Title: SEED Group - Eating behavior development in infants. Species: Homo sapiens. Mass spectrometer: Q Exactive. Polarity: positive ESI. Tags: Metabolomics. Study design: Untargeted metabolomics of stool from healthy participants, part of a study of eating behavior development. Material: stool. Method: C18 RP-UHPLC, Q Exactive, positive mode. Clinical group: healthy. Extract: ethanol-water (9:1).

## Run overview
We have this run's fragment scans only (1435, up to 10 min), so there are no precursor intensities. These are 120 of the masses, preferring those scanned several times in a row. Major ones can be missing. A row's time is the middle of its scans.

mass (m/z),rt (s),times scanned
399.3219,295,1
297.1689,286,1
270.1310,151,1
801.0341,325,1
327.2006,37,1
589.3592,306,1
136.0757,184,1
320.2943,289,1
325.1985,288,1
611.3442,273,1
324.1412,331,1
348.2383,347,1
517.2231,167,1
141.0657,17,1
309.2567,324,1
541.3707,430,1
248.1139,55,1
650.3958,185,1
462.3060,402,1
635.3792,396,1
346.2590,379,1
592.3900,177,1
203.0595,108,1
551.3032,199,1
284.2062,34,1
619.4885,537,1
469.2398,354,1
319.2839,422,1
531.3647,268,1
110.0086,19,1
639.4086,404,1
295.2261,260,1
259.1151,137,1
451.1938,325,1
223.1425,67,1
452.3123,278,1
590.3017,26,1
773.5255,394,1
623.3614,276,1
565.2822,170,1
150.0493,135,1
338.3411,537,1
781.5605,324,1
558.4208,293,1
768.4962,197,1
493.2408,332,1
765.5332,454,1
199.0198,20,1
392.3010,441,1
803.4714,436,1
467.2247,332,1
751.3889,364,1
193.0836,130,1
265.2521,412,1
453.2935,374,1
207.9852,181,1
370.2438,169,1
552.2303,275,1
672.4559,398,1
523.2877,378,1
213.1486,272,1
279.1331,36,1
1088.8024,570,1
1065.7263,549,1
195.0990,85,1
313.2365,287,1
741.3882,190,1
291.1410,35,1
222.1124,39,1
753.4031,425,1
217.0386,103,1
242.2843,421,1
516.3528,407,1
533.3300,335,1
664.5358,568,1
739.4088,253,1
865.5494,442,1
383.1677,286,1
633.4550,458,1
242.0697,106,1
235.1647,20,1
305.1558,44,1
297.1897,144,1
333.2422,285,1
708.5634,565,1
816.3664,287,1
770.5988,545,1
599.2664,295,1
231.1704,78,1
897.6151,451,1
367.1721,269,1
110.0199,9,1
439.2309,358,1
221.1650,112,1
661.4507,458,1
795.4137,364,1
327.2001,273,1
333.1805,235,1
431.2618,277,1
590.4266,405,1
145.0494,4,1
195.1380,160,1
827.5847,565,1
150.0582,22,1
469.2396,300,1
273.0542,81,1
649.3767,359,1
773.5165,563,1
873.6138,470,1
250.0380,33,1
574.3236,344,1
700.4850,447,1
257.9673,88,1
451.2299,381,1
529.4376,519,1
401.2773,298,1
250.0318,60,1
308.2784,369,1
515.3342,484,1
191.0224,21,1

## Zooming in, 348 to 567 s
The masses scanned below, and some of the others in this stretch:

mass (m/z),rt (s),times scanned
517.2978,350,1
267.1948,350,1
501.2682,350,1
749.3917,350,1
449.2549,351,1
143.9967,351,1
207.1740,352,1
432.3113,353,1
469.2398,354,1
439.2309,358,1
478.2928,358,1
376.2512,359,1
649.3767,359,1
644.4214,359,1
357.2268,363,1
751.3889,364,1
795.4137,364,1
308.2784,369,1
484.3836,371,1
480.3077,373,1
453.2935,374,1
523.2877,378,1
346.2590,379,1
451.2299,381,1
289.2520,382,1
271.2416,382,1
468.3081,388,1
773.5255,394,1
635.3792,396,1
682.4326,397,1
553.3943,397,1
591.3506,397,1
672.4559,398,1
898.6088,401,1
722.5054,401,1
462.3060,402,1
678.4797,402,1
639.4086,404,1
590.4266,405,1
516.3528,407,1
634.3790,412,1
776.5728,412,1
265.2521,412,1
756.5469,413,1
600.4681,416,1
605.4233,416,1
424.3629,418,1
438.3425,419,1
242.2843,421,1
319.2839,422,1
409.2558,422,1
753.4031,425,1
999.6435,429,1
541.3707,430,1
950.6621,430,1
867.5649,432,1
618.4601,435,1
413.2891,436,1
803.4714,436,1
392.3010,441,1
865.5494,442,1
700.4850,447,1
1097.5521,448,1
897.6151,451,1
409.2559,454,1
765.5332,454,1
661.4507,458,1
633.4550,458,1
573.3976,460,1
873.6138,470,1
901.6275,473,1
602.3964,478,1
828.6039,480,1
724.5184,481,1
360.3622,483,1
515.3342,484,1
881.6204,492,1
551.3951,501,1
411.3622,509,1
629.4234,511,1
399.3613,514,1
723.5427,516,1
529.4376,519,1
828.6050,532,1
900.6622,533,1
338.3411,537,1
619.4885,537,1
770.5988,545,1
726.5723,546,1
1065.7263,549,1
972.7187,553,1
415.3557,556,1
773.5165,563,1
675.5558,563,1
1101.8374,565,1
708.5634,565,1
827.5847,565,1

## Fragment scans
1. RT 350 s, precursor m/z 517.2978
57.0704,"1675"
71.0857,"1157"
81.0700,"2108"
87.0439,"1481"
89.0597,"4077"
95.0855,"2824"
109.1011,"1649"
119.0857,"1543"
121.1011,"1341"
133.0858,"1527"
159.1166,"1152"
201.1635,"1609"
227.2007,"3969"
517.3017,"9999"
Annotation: Best ion formula, uncertain: C24H46NaO10+. Another ion of the same compound would help confirm this. (p = 0.66).
Assigned peaks:
57.0704: C4H9+
71.0857: C5H11+
81.0700: C6H9+
87.0439: C4H7O2+
89.0597: C4H9O2+
95.0855: C7H11+
109.1011: C8H13+
119.0857: C9H11+
121.1011: C9H13+
159.1166: C12H15+
201.1635: C15H21+
227.2007: C14H27O2+
517.3017: precursor

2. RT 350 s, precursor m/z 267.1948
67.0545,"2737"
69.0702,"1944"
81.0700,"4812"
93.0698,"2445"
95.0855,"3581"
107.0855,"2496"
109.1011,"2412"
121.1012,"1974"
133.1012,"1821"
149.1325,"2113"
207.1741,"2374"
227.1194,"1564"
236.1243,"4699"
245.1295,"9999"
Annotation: C16H27O3+; most likely C16H26O3 as [M+H]+. No structure assigned. (p = 0.80).
Assigned peaks:
67.0545: C5H7+
69.0702: C5H9+ (C11H18O3 lost)
81.0700: C6H9+ (C10H18O3 lost)
93.0698: C7H9+ (C9H18O3 lost)
95.0855: C7H11+ (C9H16O3 lost)
107.0855: C8H11+ (C8H16O3 lost)
109.1011: C8H13+ (C8H14O3 lost)
121.1012: C9H13+ (C7H14O3 lost)
149.1325: C11H17+ (C5H10O3 lost)
207.1741: C14H23O+ (C2H4O2 lost)

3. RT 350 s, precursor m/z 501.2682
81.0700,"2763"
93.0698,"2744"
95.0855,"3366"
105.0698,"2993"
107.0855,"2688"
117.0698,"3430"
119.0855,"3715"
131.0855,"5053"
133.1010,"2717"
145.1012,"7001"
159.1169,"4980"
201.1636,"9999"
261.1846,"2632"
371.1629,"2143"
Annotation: Best ion formula, uncertain: C25H41O10+. (p = 0.59).
Assigned peaks:
81.0700: C6H9+
93.0698: C7H9+
95.0855: C7H11+
105.0698: C8H9+
107.0855: C8H11+
117.0698: C9H9+
119.0855: C9H11+
131.0855: C10H11+
145.1012: C11H13+
159.1169: C12H15+
201.1636: C15H21+
261.1846: C17H25O2+

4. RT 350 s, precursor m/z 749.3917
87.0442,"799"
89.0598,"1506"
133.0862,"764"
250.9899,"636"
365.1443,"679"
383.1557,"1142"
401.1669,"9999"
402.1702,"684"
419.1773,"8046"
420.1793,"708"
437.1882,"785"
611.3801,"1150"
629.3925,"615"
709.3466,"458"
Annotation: Small ions: 89.0598 C4H9O2+, 87.0442 C4H7O2+. Commonly read as 89.0598 (polyethylene glycol unit), though other structures fit. No confident formula. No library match.

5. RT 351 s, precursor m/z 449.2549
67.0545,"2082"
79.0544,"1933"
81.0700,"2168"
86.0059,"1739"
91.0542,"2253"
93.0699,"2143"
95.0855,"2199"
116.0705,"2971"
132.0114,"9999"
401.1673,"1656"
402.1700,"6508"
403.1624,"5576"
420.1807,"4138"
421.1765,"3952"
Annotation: Small ions: 116.0705 C5H10NO2+, 95.0855 C7H11+, 93.0699 C7H9+, 91.0542 C7H7+, 81.0700 C6H9+, 79.0544 C6H7+, 67.0545 C5H7+. Commonly read as 91.0542 (benzyl or tropylium), though other structures fit. No confident formula. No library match.

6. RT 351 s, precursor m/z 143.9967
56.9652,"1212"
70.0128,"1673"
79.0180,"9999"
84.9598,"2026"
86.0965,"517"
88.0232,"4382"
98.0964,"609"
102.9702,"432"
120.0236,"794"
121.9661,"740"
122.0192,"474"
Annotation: Small ions: 79.0180 C5H3O+. No confident formula. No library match.

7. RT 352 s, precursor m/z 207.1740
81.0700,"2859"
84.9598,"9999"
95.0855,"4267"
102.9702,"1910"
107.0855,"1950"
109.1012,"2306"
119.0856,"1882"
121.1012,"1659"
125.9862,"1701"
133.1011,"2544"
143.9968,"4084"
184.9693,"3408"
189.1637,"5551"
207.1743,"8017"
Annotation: C14H23O+; most likely C14H22O as [M+H]+. No structure assigned. (p = 0.75).
Assigned peaks:
81.0700: C6H9+ (C8H14O lost)
95.0855: C7H11+ (C7H12O lost)
107.0855: C8H11+ (C6H12O lost)
109.1012: C8H13+ (C6H10O lost)
119.0856: C9H11+ (C5H12O lost)
121.1012: C9H13+ (C5H10O lost)
189.1637: C14H21+ (H2O lost)
207.1743: precursor

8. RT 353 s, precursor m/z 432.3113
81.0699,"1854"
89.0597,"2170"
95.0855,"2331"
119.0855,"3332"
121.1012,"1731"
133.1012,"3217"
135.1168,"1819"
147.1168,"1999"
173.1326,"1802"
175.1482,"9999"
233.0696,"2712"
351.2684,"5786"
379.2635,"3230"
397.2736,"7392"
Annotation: C26H42NO4+; most likely C26H38O4 as [M+NH4]+. No structure assigned. (p = 0.99).
Assigned peaks:
81.0699: C6H9+
95.0855: C7H11+
119.0855: C9H11+
121.1012: C9H13+
135.1168: C10H15+
147.1168: C11H15+
173.1326: C13H17+
175.1482: C13H19+
351.2684: C25H35O+
379.2635: C26H35O2+ (2 H2O + NH3 lost)
397.2736: C26H37O3+ (H2O + NH3 lost)

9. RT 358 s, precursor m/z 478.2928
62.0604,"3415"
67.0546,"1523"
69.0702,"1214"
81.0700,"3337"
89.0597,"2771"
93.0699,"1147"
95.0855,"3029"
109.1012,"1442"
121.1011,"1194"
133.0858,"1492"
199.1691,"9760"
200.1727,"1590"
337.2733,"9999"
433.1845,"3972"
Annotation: Lipid: LPE 18:2 (C23H44NO7P, [M+H]+).
Assigned peaks:
62.0604: C2H8NO+
67.0546: C5H7+
69.0702: C5H9+
81.0700: C6H9+
89.0597: C4H9O2+
93.0699: C7H9+
95.0855: C7H11+
109.1012: C8H13+
121.1011: C9H13+
199.1691: C12H23O2+
337.2733: C21H37O3+ (C2H8NO4P lost)

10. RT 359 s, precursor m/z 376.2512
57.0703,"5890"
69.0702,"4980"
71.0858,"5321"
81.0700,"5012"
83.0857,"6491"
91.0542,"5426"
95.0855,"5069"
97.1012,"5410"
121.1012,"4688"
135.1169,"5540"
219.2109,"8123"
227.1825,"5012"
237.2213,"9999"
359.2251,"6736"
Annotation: C19H38NO4S+; most likely C19H37NO4S as [M+H]+. No structure assigned. (p = 0.91).
Assigned peaks:
57.0703: C4H9+
69.0702: C5H9+
71.0858: C5H11+
81.0700: C6H9+
83.0857: C6H11+
91.0542: C7H7+
95.0855: C7H11+
97.1012: C7H13+
121.1012: C9H13+
135.1169: C10H15+
219.2109: C16H27+
227.1825: C14H27S+ (C5H11NO4 lost)
237.2213: C16H29O+ (C3H9NO3S lost)
359.2251: C19H35O4S+ (NH3 lost)

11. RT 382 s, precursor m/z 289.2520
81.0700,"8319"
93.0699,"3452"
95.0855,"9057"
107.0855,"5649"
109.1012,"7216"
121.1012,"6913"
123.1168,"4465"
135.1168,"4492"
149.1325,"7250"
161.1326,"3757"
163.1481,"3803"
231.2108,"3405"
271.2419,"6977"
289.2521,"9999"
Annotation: Composition C20H33O+; not identified further. (p = 1.00).
Assigned peaks:
81.0700: C6H9+
93.0699: C7H9+ (C13H24O lost)
95.0855: C7H11+ (C13H22O lost)
107.0855: C8H11+ (C12H22O lost)
109.1012: C8H13+ (C12H20O lost)
121.1012: C9H13+ (C11H20O lost)
123.1168: C9H15+ (C11H18O lost)
135.1168: C10H15+ (C10H18O lost)
149.1325: C11H17+ (C9H16O lost)
161.1326: C12H17+ (C8H16O lost)
163.1481: C12H19+ (C8H14O lost)
231.2108: C17H27+ (C3H6O lost)
271.2419: C20H31+ (H2O lost)
289.2521: precursor

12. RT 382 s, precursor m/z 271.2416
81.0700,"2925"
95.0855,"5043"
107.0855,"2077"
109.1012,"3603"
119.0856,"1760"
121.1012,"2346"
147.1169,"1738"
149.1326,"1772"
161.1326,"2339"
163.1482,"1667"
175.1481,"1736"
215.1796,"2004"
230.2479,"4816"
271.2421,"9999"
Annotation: Composition C20H31+; not identified further. (p = 1.00).
Assigned peaks:
81.0700: C6H9+ (C14H22 lost)
95.0855: C7H11+ (C13H20 lost)
107.0855: C8H11+ (C12H20 lost)
109.1012: C8H13+ (C12H18 lost)
119.0856: C9H11+ (C11H20 lost)
121.1012: C9H13+ (C11H18 lost)
147.1169: C11H15+ (C9H16 lost)
149.1326: C11H17+ (C9H14 lost)
161.1326: C12H17+ (C8H14 lost)
163.1482: C12H19+ (C8H12 lost)
175.1481: C13H19+ (C7H12 lost)
215.1796: C16H23+ (C4H8 lost)
271.2421: precursor

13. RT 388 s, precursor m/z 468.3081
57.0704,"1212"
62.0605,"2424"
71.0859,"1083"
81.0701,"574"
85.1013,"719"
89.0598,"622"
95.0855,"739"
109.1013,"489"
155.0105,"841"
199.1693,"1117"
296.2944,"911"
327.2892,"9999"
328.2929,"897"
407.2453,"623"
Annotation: Level 3: LPE 17:0 | C22H46NO7P | [M+H]+. The spectrum gives chain length, not branching or attachment site.
Assigned peaks:
57.0704: C4H9+
62.0605: C2H8NO+
71.0859: C5H11+
81.0701: C6H9+
85.1013: C6H13+
89.0598: C4H9O2+
95.0855: C7H11+
109.1013: C8H13+
155.0105: C3H8O5P+
199.1693: C12H23O2+
296.2944: C19H38NO+ (C3H9O6P lost)
327.2892: C20H39O3+ (C2H8NO4P lost)

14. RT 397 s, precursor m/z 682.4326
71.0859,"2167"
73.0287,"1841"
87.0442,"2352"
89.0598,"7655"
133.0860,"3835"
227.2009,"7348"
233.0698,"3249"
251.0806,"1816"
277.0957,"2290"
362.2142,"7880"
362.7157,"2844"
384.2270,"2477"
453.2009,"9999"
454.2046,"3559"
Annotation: Small ions: 89.0598 C4H9O2+, 87.0442 C4H7O2+, 73.0287 C3H5O2+, 71.0859 C5H11+. Commonly read as 89.0598 (polyethylene glycol unit), though other structures fit. No confident formula. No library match.

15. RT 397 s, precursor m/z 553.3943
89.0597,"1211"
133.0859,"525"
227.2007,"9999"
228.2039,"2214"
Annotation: Composition C28H57O10+; not identified further. (p = 0.99).
Assigned peaks:
89.0597: C4H9O2+
227.2007: C14H27O2+

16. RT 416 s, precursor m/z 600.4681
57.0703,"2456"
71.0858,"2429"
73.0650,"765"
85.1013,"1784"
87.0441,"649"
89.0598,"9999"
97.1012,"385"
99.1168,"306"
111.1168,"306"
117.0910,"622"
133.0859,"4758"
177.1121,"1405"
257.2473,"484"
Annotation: C30H62O10, seen as [M+NH4]+. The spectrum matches Polidocanol, CCCCCCCCCCCCOCCOCCOCCOCCOCCOCCOCCOCCOCCO (MSI level 2). The spectrum does not place double bonds or branches.
Assigned peaks:
57.0703: C4H9+
71.0858: C5H11+
73.0650: C4H9O+
85.1013: C6H13+
87.0441: C4H7O2+
89.0598: C4H9O2+
97.1012: C7H13+
99.1168: C7H15+
111.1168: C8H15+
117.0910: C6H13O2+
177.1121: C8H17O4+
257.2473: C16H33O2+

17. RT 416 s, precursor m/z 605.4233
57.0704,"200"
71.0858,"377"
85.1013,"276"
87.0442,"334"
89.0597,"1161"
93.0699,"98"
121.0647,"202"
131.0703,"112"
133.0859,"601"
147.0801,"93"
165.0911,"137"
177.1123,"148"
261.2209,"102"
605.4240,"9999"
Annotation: Appears at about the same time as scan 16, and together they fit one molecule, C30H62O10, as [M+NH4]+ there and [M+Na]+ here. [M+Na]+ of C30H62O10; a weak lead is Polidocanol, CCCCCCCCCCCCOCCOCCOCCOCCOCCOCCOCCOCCOCCO or something close to it. Another ion of the same compound would help confirm this. (p = 0.65).
Assigned peaks:
57.0704: C4H9+
71.0858: C5H11+
85.1013: C6H13+
87.0442: C4H7O2+
89.0597: C4H9O2+
93.0699: C7H9+
121.0647: C8H9O+
131.0703: C6H11O3+
147.0801: C10H11O+
165.0911: C10H13O2+
177.1123: C8H17O4+
261.2209: C18H29O+
605.4240: precursor

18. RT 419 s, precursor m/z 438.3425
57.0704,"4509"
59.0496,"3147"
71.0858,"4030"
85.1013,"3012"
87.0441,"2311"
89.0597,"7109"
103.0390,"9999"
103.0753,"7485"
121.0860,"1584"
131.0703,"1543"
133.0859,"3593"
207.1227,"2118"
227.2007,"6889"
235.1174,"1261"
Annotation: C22H48NO7+; most likely C22H44O7 as [M+NH4]+. No structure assigned. (p = 0.96). Likely class: Carboxylic acids and derivatives.
Assigned peaks:
57.0704: C4H9+
59.0496: C3H7O+
71.0858: C5H11+
85.1013: C6H13+
87.0441: C4H7O2+
89.0597: C4H9O2+
103.0390: C4H7O3+
103.0753: C5H11O2+
121.0860: C5H13O3+
131.0703: C6H11O3+
207.1227: C9H19O5+
227.2007: C14H27O2+
235.1174: C10H19O6+

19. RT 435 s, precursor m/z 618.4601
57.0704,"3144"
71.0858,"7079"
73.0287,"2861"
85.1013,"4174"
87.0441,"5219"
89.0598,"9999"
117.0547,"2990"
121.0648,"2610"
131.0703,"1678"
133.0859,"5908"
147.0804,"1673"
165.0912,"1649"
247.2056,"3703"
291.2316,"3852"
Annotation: C33H64NO9+; most likely C33H60O9 as [M+NH4]+. No structure assigned. (p = 0.94).
Assigned peaks:
57.0704: C4H9+
71.0858: C5H11+
73.0287: C3H5O2+
85.1013: C6H13+
87.0441: C4H7O2+
117.0547: C5H9O3+
121.0648: C8H9O+
131.0703: C6H11O3+
147.0804: C10H11O+
165.0912: C10H13O2+
247.2056: C17H27O+
291.2316: C19H31O2+

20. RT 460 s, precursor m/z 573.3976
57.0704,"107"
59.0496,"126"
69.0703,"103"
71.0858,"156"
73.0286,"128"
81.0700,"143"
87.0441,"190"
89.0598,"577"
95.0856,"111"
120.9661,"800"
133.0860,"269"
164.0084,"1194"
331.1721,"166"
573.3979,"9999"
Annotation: C29H58NaO9+; most likely C29H58O9 as [M+Na]+. No structure assigned. Another ion of the same compound would help confirm this. (p = 0.91).
Assigned peaks:
57.0704: C4H9+
59.0496: C3H7O+
69.0703: C5H9+
71.0858: C5H11+
73.0286: C3H5O2+
81.0700: C6H9+
87.0441: C4H7O2+
89.0598: C4H9O2+
95.0856: C7H11+
331.1721: C14H28NaO7+
573.3979: precursor

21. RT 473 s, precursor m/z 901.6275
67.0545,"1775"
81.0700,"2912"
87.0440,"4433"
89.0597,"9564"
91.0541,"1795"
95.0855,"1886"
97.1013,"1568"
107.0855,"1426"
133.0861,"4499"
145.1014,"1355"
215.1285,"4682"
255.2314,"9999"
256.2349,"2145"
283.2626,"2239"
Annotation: Best ion formula, uncertain: C45H90NO16+. What was isolated is the M+1 isotope of that ion. (p = 0.66)

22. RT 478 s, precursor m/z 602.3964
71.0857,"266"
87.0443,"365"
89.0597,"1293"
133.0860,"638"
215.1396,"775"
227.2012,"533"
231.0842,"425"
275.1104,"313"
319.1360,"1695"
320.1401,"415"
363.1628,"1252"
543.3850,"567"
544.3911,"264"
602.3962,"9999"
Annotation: C30H58NaO10+; most likely C30H58O10 as [M+Na]+. No structure assigned. What was isolated is the M+1 isotope of that ion. (p = 0.71)

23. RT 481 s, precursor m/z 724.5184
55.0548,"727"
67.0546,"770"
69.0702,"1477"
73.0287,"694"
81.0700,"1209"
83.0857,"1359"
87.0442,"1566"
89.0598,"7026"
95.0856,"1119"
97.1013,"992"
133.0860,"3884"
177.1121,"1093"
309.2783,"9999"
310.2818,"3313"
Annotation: C37H74NO12+; most likely C37H70O12 as [M+NH4]+. No structure assigned. A better scan would help confirm this. (p = 0.77).
Assigned peaks:
55.0548: C4H7+
67.0546: C5H7+
69.0702: C5H9+
73.0287: C3H5O2+
81.0700: C6H9+
83.0857: C6H11+
87.0442: C4H7O2+
89.0598: C4H9O2+
95.0856: C7H11+
97.1013: C7H13+
177.1121: C8H17O4+
309.2783: C20H37O2+

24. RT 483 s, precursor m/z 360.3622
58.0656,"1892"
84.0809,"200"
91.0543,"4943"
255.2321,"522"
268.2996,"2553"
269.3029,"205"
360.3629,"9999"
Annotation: Composition C25H46N+; not identified further. (p = 1.00). Likely class: Benzene and substituted derivatives.
Assigned peaks:
58.0656: C3H8N+
84.0809: C5H10N+
91.0543: C7H7+
268.2996: C18H38N+ (C7H8 lost)
360.3629: precursor

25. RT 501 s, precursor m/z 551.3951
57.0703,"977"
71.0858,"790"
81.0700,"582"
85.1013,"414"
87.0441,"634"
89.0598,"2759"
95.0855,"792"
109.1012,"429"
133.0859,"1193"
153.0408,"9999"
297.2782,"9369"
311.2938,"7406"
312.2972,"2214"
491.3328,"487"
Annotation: Small ions: 95.0855 C7H11+, 89.0598 C4H9O2+, 87.0441 C4H7O2+, 81.0700 C6H9+, 71.0858 C5H11+, 57.0703 C4H9+. Commonly read as 89.0598 (polyethylene glycol unit), though other structures fit. No confident formula. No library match.

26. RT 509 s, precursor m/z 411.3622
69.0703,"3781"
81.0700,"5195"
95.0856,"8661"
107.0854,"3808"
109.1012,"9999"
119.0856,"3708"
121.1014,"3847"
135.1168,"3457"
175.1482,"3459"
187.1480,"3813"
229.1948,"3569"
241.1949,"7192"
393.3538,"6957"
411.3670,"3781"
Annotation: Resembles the [M+H-H2O]+ spectrum of 24(S)-hydroxycholesterol (CC(C)C(O)CCC(C)C1CCC2C3CC=C4CC(O)CCC4(C)C3CCC12C, m/z 385.3465); the precursor differs by +C2H2. Ion formula C29H47O+. Suggests C2H2 more (two carbons and a double bond). The formula is firmer than the structure.
Assigned peaks:
69.0703: C5H9+
81.0700: C6H9+
95.0856: C7H11+
107.0854: C8H11+
109.1012: C8H13+
119.0856: C9H11+
121.1014: C9H13+
135.1168: C10H15+
175.1482: C13H19+
187.1480: C14H19+
229.1948: C17H25+ (C12H22O lost)
241.1949: C18H25+ (C11H22O lost)
393.3538: C29H45+ (H2O lost)
411.3670: precursor

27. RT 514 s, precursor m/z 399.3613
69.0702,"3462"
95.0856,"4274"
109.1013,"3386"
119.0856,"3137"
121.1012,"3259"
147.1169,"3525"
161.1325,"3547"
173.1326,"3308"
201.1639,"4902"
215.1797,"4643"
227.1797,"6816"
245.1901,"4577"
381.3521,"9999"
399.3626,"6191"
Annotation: Composition C28H47O+; not identified further. (p = 1.00). Likely class: Steroids and steroid derivatives.
Assigned peaks:
69.0702: C5H9+
95.0856: C7H11+
109.1013: C8H13+
119.0856: C9H11+
121.1012: C9H13+
147.1169: C11H15+
161.1325: C12H17+
173.1326: C13H17+
201.1639: C15H21+ (C13H26O lost)
215.1797: C16H23+ (C12H24O lost)
227.1797: C17H23+ (C11H24O lost)
245.1901: C17H25O+ (C11H22 lost)
381.3521: C28H45+ (H2O lost)
399.3626: precursor

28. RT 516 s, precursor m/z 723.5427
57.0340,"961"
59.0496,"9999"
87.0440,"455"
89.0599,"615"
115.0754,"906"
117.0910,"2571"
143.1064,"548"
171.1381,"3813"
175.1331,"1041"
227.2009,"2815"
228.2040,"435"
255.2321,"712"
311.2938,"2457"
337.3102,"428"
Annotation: Small ions: 171.1381 C10H19O2+, 117.0910 C6H13O2+, 115.0754 C6H11O2+, 89.0599 C4H9O2+, 59.0496 C3H7O+, 57.0340 C3H5O+. Tentative formulas, best first: C41H76N2O6P+ 0.20; C42H75O9+ 0.18. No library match.

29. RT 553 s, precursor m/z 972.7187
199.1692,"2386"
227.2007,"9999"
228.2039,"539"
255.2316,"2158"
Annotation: C50H102NO16+; most likely C50H98O16 as [M+NH4]+. No structure assigned. (p = 0.94). Likely class: Glycerolipids.
Assigned peaks:
199.1692: C12H23O2+
227.2007: C14H27O2+
255.2316: C16H31O2+

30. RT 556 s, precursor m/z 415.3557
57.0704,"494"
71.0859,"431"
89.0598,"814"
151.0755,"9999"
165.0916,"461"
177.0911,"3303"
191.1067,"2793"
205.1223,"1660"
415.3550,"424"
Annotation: Composition C28H47O2+; not identified further. (p = 0.99).
Assigned peaks:
57.0704: C4H9+
71.0859: C5H11+
151.0755: C9H11O2+
165.0916: C10H13O2+
177.0911: C11H13O2+
191.1067: C12H15O2+
205.1223: C13H17O2+
415.3550: precursor
Chance of each structure for C28H46O2 [M+H]+:
15% CC(C)=CCCC(C)CCCC(C)CCCC1(C)CCc2cc(O)c(C)c(C)c2O1
7% CC(C)=CCCC(C)CCCC(C)CCCC1(C)CCc2c(C)c(O)cc(C)c2O1
78% something else

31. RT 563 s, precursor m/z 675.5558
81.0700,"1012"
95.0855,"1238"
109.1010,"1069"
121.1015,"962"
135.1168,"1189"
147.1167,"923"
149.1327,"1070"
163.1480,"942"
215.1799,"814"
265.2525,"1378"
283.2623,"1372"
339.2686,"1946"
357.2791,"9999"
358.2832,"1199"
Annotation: Composition C42H75O6+; not identified further. (p = 0.90).
Assigned peaks:
81.0700: C6H9+
95.0855: C7H11+
109.1010: C8H13+
121.1015: C9H13+
135.1168: C10H15+
147.1167: C11H15+
149.1327: C11H17+
163.1480: C12H19+
215.1799: C16H23+
265.2525: C18H33O+
283.2623: C18H35O2+
339.2686: C24H35O+
357.2791: C24H37O2+

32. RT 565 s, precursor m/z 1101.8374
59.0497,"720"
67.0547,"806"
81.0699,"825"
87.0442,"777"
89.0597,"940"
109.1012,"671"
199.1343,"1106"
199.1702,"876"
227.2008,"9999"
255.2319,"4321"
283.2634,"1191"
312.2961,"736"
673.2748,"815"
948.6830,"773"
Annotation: Small ions: 109.1012 C8H13+, 89.0597 C4H9O2+, 87.0442 C4H7O2+, 81.0699 C6H9+, 67.0547 C5H7+, 59.0497 C3H7O+. No confident formula. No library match.

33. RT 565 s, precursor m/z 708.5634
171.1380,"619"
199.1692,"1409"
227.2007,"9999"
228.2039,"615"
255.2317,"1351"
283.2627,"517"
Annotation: C38H78NO10+; most likely C38H74O10 as [M+NH4]+. No structure assigned. (p = 0.96). Likely class: Glycerolipids.
Assigned peaks:
171.1380: C10H19O2+
199.1692: C12H23O2+
227.2007: C14H27O2+
255.2317: C16H31O2+
283.2627: C18H35O2+
Chance of each structure for C38H74O10 [M+NH4]+:
48% CCCCCCCCCCCC(=O)OCCOCCOCCOCCOCCOCCOCCOC(=O)CCCCCCCCCCC
52% something else

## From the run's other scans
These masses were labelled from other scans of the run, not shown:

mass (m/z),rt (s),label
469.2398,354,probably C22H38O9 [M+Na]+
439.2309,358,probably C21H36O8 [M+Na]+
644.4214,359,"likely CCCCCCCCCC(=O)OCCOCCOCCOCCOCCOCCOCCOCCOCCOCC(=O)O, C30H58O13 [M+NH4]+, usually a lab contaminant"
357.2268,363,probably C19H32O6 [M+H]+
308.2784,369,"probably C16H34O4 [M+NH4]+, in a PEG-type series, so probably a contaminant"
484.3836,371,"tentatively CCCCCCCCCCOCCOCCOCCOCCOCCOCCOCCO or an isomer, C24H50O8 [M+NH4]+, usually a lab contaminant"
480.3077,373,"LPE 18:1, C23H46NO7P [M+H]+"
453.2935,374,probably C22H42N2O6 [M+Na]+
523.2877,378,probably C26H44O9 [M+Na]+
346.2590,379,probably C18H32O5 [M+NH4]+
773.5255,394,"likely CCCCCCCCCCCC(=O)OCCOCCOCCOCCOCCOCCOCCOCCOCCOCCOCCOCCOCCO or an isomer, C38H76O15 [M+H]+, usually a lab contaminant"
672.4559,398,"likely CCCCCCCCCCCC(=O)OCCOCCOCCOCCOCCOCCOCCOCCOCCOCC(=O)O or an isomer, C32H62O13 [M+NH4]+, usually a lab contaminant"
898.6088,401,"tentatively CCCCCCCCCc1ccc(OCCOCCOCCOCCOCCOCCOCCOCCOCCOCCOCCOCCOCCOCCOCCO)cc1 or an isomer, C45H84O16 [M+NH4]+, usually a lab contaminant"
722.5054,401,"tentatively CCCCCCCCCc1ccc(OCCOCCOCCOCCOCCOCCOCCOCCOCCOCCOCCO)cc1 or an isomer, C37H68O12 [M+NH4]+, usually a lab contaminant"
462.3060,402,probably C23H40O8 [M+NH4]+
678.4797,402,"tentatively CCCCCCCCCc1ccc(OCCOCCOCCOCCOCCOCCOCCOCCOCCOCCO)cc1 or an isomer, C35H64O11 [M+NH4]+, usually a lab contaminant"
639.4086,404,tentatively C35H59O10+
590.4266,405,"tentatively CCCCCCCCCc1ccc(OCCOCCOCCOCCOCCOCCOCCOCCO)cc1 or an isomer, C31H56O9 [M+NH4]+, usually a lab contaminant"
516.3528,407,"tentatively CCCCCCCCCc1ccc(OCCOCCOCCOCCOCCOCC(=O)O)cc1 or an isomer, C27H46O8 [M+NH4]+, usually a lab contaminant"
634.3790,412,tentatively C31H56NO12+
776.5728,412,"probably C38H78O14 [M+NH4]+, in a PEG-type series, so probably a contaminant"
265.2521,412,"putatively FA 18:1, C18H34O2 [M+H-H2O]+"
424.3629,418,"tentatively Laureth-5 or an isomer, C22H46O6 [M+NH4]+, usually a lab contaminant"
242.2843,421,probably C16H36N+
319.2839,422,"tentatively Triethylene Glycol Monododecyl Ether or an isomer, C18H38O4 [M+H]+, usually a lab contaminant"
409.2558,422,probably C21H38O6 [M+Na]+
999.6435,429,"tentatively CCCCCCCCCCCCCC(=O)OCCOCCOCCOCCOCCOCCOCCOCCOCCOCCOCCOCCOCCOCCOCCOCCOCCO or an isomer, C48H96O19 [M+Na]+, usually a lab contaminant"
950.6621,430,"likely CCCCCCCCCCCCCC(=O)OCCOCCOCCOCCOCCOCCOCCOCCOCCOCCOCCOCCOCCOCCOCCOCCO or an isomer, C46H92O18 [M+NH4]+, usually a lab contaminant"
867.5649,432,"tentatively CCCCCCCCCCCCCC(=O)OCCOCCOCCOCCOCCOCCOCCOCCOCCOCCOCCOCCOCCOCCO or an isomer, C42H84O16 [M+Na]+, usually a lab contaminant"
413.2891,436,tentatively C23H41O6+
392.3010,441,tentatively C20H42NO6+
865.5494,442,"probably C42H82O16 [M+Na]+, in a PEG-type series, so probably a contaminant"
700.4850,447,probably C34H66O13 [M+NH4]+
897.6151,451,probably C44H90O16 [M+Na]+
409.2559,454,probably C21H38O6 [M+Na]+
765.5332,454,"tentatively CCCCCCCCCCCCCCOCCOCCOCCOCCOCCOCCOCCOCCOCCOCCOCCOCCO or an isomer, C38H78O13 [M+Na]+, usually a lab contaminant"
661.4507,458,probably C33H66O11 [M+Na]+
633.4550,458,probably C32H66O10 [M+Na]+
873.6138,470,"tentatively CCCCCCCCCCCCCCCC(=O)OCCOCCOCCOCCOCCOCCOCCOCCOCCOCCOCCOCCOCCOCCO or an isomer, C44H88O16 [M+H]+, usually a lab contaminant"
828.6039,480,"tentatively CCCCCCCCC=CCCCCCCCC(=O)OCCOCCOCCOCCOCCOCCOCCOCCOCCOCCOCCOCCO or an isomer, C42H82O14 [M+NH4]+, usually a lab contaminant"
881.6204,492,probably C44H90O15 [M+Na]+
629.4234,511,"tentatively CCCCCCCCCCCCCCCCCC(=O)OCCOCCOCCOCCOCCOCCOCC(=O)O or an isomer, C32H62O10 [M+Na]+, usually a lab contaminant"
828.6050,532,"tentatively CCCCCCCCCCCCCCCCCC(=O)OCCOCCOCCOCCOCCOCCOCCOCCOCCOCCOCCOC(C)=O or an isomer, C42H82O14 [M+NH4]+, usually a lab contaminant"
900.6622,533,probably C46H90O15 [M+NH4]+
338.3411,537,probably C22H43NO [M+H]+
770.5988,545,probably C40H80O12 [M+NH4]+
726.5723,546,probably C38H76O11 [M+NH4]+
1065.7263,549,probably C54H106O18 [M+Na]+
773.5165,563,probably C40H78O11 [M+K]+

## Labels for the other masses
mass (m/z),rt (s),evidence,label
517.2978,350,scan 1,tentatively C24H46NaO10+
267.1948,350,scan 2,probably C16H26O3 [M+H]+
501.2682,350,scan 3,tentatively C25H41O10+
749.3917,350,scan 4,no label
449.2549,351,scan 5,no label
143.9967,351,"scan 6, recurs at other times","no label (perhaps background, or a peak's tail)"
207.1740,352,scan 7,probably C14H22O [M+H]+
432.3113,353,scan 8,probably C26H38O4 [M+NH4]+
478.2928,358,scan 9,"LPE 18:2, C23H44NO7P [M+H]+"
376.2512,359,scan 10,probably C19H37NO4S [M+H]+
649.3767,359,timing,"probably [M+Na]+ of the molecule that gives 644.4214 (C30H58O13), usually a lab contaminant"
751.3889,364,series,"likely a PEG-type polymer or detergent, in a series with steps of C2H4O"
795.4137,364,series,"likely a PEG-type polymer or detergent, in a series with steps of C2H4O"
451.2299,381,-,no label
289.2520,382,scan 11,C20H33O+
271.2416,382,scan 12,C20H31+
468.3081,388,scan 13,"LPE 17:0, C22H46NO7P [M+H]+"
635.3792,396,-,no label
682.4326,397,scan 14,no label
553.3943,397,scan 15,C28H57O10+
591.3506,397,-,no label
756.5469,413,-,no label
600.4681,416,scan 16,"putatively Polidocanol or an isomer, C30H62O10 [M+NH4]+, usually a lab contaminant"
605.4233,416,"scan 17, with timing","probably [M+Na]+ of the molecule that gives 600.4681 (putatively Polidocanol or an isomer), usually a lab contaminant"
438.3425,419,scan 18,probably C22H44O7 [M+NH4]+
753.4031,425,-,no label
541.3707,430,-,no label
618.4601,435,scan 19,probably C33H60O9 [M+NH4]+
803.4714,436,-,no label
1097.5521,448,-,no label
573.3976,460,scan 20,probably C29H58O9 [M+Na]+
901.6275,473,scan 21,perhaps an isotope peak of C45H90NO16+
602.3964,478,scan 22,perhaps an isotope peak of C30H58NaO10+
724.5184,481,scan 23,probably C37H70O12 [M+NH4]+
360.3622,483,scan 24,C25H46N+
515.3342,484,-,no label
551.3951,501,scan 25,no label
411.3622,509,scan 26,C29H47O+
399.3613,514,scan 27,C28H47O+
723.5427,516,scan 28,no label
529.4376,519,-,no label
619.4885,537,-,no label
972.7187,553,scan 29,probably C50H98O16 [M+NH4]+
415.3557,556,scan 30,C28H47O2+
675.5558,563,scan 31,C42H75O6+
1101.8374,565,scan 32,no label
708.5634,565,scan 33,probably C38H74O10 [M+NH4]+
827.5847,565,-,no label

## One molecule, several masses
- At 359 s, 2 masses probably come from one molecule, likely CCCCCCCCCC(=O)OCCOCCOCCOCCOCCOCCOCCOCCOCCOCC(=O)O (C30H58O13), usually a lab contaminant: 644.4214 [M+NH4]+ and 649.3767 [M+Na]+.
- At 416 s, 2 masses probably come from one molecule, putatively Polidocanol or an isomer (C30H62O10), usually a lab contaminant: 600.4681 [M+NH4]+ and 605.4233 [M+Na]+.